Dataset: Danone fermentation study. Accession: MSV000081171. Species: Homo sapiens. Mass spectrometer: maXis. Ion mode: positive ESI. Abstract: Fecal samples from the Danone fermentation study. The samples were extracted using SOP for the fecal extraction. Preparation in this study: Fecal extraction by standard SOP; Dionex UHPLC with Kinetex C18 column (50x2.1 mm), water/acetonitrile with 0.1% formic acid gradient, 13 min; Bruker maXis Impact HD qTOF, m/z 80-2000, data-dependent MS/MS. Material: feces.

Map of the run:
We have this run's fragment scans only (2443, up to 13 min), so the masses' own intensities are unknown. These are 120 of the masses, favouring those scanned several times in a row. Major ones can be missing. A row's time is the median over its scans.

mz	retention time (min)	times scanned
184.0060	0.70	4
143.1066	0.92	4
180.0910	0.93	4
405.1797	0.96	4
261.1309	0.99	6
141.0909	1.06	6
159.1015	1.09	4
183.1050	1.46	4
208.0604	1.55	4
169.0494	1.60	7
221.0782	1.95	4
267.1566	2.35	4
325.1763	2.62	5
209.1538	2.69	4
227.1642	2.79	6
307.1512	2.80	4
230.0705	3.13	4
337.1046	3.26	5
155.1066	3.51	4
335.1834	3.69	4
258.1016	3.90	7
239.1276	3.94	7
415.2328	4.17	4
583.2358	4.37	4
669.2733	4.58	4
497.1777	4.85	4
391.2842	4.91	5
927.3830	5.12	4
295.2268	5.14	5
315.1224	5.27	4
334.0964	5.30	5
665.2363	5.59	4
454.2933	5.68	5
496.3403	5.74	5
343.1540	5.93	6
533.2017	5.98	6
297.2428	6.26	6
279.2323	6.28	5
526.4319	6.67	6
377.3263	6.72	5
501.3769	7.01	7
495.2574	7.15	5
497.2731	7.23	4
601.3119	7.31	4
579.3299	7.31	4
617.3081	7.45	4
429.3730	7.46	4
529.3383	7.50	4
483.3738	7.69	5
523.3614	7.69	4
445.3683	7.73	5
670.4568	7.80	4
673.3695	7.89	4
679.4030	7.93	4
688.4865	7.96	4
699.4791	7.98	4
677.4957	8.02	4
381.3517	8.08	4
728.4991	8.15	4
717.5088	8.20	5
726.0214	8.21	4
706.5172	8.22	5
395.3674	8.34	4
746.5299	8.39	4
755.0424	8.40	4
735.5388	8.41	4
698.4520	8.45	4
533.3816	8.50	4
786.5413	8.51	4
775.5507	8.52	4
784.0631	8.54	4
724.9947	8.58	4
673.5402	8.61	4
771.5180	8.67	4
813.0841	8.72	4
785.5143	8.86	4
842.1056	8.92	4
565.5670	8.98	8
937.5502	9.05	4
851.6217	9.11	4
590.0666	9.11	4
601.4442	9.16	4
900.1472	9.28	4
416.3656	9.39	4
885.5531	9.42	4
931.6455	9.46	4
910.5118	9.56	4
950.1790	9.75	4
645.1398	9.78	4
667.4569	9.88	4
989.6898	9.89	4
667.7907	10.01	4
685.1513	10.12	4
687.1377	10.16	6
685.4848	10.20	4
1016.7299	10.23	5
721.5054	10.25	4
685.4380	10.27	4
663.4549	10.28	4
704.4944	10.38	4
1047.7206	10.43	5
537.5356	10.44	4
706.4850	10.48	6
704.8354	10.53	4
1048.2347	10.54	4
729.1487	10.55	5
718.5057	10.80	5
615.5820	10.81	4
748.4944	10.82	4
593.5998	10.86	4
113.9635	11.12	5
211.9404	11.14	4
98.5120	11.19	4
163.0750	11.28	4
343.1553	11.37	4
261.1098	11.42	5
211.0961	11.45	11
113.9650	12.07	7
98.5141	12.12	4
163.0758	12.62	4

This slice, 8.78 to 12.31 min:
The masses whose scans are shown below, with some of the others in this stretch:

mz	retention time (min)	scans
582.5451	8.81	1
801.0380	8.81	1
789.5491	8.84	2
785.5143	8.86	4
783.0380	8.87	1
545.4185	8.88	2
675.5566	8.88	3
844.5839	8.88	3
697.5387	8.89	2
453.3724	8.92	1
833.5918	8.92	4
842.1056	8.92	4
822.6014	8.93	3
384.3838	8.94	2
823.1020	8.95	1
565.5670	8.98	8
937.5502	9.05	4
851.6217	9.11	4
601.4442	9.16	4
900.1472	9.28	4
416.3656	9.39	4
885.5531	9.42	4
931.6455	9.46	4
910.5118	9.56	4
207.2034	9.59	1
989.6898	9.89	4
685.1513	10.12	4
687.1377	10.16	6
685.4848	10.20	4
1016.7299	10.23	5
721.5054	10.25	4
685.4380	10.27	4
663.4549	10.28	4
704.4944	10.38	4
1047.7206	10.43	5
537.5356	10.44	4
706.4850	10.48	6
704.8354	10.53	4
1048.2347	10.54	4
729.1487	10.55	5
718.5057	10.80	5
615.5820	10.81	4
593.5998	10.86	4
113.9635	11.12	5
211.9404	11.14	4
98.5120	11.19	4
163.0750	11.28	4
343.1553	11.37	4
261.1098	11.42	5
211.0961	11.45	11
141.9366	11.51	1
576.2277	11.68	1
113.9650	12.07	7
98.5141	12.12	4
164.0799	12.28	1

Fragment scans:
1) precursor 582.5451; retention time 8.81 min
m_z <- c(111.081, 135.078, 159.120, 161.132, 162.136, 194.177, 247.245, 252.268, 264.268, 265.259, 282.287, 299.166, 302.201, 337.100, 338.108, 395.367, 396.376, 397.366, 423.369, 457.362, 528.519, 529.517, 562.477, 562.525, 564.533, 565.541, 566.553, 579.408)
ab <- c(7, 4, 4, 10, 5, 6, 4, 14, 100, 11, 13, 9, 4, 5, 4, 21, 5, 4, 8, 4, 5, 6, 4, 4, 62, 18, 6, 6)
Likely the lipid Cer 36:1;O3 (C36H71NO4, [M+H]+). Confidence 0.75.
Assigned peaks:
564.533: C36H70NO3+ (loss of H2O)
529.517: C33H69O4+ (loss of C3H3N)
264.268: C18H34N+
252.268: C17H34N+
161.132: C12H17+
111.081: C7H11O+

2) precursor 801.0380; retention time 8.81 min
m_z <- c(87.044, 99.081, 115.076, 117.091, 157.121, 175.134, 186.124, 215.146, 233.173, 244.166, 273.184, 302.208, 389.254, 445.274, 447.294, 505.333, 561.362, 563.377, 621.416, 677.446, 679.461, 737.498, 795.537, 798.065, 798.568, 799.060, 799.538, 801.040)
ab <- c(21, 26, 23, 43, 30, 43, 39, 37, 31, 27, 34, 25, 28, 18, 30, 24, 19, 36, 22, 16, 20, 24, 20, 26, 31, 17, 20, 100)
Low-mass fragments fit 117.091 C6H13O2+, 115.076 C6H11O2+, 87.044 C4H7O2+. No confident formula. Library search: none.

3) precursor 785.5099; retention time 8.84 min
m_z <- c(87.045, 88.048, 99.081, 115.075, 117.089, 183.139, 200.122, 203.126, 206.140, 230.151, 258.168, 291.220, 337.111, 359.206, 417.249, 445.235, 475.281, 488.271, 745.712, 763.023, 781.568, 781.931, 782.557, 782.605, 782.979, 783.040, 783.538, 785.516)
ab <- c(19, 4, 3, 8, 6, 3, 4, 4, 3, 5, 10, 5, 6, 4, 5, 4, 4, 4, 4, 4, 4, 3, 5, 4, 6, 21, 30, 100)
Low-mass fragments fit 115.075 C6H11O2+, 87.045 C4H7O2+. No confident formula. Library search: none.

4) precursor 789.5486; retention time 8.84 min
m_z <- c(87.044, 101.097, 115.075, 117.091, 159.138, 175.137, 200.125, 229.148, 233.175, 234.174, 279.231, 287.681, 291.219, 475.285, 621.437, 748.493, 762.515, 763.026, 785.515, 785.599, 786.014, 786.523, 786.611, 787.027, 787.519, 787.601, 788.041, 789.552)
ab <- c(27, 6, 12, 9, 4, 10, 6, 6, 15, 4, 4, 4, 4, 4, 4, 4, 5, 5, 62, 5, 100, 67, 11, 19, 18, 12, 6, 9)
Low-mass fragments fit 117.091 C6H13O2+, 87.044 C4H7O2+. No confident formula. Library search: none.

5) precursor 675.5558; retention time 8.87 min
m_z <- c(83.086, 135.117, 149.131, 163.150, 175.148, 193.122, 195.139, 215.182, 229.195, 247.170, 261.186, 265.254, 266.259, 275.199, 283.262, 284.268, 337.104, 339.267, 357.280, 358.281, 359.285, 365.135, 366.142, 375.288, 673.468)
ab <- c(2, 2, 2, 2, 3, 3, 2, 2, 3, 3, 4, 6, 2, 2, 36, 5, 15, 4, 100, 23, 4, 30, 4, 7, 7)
Tentative composition C42H75O6+. Confidence 0.68.
Assigned peaks:
375.288: C24H39O3+
357.280: C24H37O2+
339.267: C24H35O+
283.262: C18H35O2+
Structure candidates for C42H74O6 [M+H]+, most likely first:
CCCCCCC(O)CCCCCCCCCCC(=O)OC1CCC2(C)C(CCC3C2CC(O)C2(C)C(C(C)CCC(=O)O)CCC32)C1 (in silico) 0.07
CCCCCCC(O)CCCCCCCCCCC(=O)OC1CCC2(C)C(C1)CC(O)C1C2CCC2(C)C(C(C)CCC(=O)O)CCC12 (in silico) 0.04
none of these 0.89

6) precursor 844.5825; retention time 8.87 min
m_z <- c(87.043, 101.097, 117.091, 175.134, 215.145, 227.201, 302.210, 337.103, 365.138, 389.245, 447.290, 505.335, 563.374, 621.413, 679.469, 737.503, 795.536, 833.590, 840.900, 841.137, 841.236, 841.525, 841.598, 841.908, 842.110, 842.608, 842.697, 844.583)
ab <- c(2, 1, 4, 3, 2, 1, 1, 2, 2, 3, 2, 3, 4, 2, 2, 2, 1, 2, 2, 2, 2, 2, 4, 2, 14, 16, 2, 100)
Low-mass fragments fit 117.091 C6H13O2+, 87.043 C4H7O2+. No confident formula. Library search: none.

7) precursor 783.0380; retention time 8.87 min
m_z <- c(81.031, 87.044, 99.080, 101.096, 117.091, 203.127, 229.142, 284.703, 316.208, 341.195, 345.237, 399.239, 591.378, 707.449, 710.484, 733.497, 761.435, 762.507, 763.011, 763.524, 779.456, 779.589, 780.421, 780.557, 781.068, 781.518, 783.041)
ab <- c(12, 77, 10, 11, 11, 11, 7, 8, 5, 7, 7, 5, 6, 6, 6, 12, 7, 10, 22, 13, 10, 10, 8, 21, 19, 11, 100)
Low-mass fragments fit 117.091 C6H13O2+, 99.080 C6H11O+, 87.044 C4H7O2+. No confident formula. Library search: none.

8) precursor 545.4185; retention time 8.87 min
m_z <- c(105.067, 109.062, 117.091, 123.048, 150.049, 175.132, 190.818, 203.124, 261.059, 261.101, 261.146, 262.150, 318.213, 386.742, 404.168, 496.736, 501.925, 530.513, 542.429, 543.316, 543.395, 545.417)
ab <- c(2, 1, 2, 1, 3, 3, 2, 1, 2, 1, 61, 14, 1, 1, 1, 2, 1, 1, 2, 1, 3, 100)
Tentative composition C34H57O5+. A better scan would help confirm this.

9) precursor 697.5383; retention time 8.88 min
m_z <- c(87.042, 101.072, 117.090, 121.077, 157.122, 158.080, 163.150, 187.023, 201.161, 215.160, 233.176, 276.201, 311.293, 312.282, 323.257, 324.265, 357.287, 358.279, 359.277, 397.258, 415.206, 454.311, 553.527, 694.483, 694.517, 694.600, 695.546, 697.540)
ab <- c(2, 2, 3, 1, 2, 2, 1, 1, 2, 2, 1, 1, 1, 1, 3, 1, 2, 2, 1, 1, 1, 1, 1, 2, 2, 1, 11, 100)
Tentative composition C42H74NaO6+. Another ion of the same compound would help confirm this.

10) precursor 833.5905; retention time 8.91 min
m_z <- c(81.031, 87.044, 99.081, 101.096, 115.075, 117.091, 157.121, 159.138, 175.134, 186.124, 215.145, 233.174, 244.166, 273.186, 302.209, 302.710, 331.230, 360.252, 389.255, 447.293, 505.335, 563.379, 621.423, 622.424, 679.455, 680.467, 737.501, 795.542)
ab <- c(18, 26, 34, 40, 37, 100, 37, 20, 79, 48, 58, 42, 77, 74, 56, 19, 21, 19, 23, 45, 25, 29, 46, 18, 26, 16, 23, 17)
Low-mass fragments fit 159.138 C9H19O2+, 117.091 C6H13O2+, 115.075 C6H11O2+, 87.044 C4H7O2+. No confident formula. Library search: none.

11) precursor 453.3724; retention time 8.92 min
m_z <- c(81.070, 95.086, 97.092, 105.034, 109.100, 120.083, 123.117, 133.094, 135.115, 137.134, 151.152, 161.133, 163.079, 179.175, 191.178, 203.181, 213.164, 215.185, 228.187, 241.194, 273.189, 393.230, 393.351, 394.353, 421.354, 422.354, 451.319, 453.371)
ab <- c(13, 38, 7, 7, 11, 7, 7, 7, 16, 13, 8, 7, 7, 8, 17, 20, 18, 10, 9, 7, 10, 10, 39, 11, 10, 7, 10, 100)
The ion is C31H49O2+.

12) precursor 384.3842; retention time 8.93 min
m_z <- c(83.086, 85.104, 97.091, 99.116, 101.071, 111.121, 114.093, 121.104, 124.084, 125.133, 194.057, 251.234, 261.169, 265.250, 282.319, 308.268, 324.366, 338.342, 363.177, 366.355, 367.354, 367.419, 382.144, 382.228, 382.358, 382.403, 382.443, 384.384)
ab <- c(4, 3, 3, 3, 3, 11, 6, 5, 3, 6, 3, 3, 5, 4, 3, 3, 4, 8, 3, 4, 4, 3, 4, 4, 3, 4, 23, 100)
Tentative composition C24H50NO2+.

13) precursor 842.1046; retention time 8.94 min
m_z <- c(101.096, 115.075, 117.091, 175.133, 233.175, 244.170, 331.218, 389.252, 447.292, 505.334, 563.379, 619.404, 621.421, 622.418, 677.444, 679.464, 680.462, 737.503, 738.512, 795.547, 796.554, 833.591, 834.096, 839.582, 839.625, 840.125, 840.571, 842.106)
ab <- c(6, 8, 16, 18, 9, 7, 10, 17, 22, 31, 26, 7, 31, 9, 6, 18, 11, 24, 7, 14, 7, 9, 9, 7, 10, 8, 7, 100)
Low-mass fragments fit 117.091 C6H13O2+, 115.075 C6H11O2+, 101.096 C6H13O+. No confident formula. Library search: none.

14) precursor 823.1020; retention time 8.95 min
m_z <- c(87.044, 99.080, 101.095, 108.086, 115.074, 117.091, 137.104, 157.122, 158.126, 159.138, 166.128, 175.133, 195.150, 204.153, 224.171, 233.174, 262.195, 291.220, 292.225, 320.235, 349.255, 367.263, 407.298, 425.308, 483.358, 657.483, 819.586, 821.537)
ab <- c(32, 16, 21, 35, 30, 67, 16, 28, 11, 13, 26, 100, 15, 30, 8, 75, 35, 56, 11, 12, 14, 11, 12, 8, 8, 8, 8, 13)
Low-mass fragments fit 159.138 C9H19O2+, 157.122 C9H17O2+, 117.091 C6H13O2+, 99.080 C6H11O+, 87.044 C4H7O2+. No confident formula. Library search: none.

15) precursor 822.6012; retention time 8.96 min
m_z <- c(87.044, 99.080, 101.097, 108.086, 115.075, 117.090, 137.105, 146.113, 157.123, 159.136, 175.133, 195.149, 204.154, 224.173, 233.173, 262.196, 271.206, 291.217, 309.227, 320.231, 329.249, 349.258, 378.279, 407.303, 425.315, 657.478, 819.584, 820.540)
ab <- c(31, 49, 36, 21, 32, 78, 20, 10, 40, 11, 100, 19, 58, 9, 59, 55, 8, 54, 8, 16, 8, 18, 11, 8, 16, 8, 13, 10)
Low-mass fragments fit 157.123 C9H17O2+, 99.080 C6H11O+, 87.044 C4H7O2+. No confident formula. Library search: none.

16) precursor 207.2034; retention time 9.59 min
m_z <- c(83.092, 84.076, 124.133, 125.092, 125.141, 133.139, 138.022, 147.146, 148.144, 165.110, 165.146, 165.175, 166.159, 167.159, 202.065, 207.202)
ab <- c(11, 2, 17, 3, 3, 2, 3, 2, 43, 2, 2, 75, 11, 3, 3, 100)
Low-mass fragments fit 148.144 C6H18N3O+. No confident formula. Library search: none.

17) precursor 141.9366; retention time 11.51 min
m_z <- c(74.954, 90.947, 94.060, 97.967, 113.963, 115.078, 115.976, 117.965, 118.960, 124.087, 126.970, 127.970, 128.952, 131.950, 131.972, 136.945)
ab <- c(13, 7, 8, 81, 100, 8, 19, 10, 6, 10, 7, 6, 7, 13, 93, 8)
Reads as inorganic or metal-containing ion. Confidence 0.80.

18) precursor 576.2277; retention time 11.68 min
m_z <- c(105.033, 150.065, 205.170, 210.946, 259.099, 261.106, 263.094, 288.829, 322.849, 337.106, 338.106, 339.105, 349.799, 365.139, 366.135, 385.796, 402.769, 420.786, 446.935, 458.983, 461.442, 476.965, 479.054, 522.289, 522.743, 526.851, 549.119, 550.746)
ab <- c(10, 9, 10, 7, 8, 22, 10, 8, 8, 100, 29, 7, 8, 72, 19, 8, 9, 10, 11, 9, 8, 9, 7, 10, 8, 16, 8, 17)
Tentative composition C31H36NaO9+. What was isolated is the M+1 isotope of that ion. Confidence 0.55.

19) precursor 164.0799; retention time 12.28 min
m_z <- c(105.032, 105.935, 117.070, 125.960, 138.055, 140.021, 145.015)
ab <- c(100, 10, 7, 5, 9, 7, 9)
No confident formula. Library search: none.

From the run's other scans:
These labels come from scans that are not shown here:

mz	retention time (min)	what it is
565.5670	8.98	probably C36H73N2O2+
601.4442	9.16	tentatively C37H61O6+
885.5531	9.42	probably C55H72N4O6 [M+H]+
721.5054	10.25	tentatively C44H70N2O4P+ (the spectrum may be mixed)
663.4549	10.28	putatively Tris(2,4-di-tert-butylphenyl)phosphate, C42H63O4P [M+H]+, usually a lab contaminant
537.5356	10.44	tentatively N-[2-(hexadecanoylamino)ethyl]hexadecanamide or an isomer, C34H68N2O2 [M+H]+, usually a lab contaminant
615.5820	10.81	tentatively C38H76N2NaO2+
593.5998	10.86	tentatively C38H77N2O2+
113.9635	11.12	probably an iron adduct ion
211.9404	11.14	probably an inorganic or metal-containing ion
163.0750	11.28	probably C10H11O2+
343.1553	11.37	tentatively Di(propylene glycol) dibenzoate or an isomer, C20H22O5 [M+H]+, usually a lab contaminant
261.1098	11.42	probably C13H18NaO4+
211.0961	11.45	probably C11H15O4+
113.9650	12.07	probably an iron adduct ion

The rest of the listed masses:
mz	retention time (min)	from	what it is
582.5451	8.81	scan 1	likely Cer 36:1;O3, C36H71NO4 [M+H]+
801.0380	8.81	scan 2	not assigned
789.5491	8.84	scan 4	not assigned
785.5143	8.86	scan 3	not assigned
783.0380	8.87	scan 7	not assigned
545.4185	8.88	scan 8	tentatively C34H57O5+
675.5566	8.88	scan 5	tentatively C42H75O6+
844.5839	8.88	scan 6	not assigned
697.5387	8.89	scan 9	tentatively C42H74NaO6+
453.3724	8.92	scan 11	probably C31H49O2+
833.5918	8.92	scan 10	not assigned
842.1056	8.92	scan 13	not assigned
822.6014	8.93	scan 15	not assigned
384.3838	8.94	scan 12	tentatively C24H50NO2+
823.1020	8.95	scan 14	not assigned
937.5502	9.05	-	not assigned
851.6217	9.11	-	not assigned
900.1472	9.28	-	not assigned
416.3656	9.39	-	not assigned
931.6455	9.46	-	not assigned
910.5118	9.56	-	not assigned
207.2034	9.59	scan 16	not assigned
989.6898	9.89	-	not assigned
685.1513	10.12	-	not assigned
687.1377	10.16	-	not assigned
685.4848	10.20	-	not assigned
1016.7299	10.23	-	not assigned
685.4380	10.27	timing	probably [M+Na]+ of the molecule that gives 663.4549 (putatively Tris(2,4-di-tert-butylphenyl)phosphate), usually a lab contaminant
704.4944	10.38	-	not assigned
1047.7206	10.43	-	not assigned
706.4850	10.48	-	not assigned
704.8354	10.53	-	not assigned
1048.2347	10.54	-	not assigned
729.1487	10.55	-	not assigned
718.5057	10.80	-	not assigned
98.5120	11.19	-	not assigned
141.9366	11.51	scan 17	probably an inorganic or metal-containing ion
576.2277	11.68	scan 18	perhaps an isotope peak of C31H36NaO9+
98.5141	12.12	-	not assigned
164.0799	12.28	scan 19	not assigned

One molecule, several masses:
- At 10.28 min, 2 masses probably come from one molecule, putatively Tris(2,4-di-tert-butylphenyl)phosphate (C42H63O4P), usually a lab contaminant: 663.4549 [M+H]+ and 685.4380 [M+Na]+.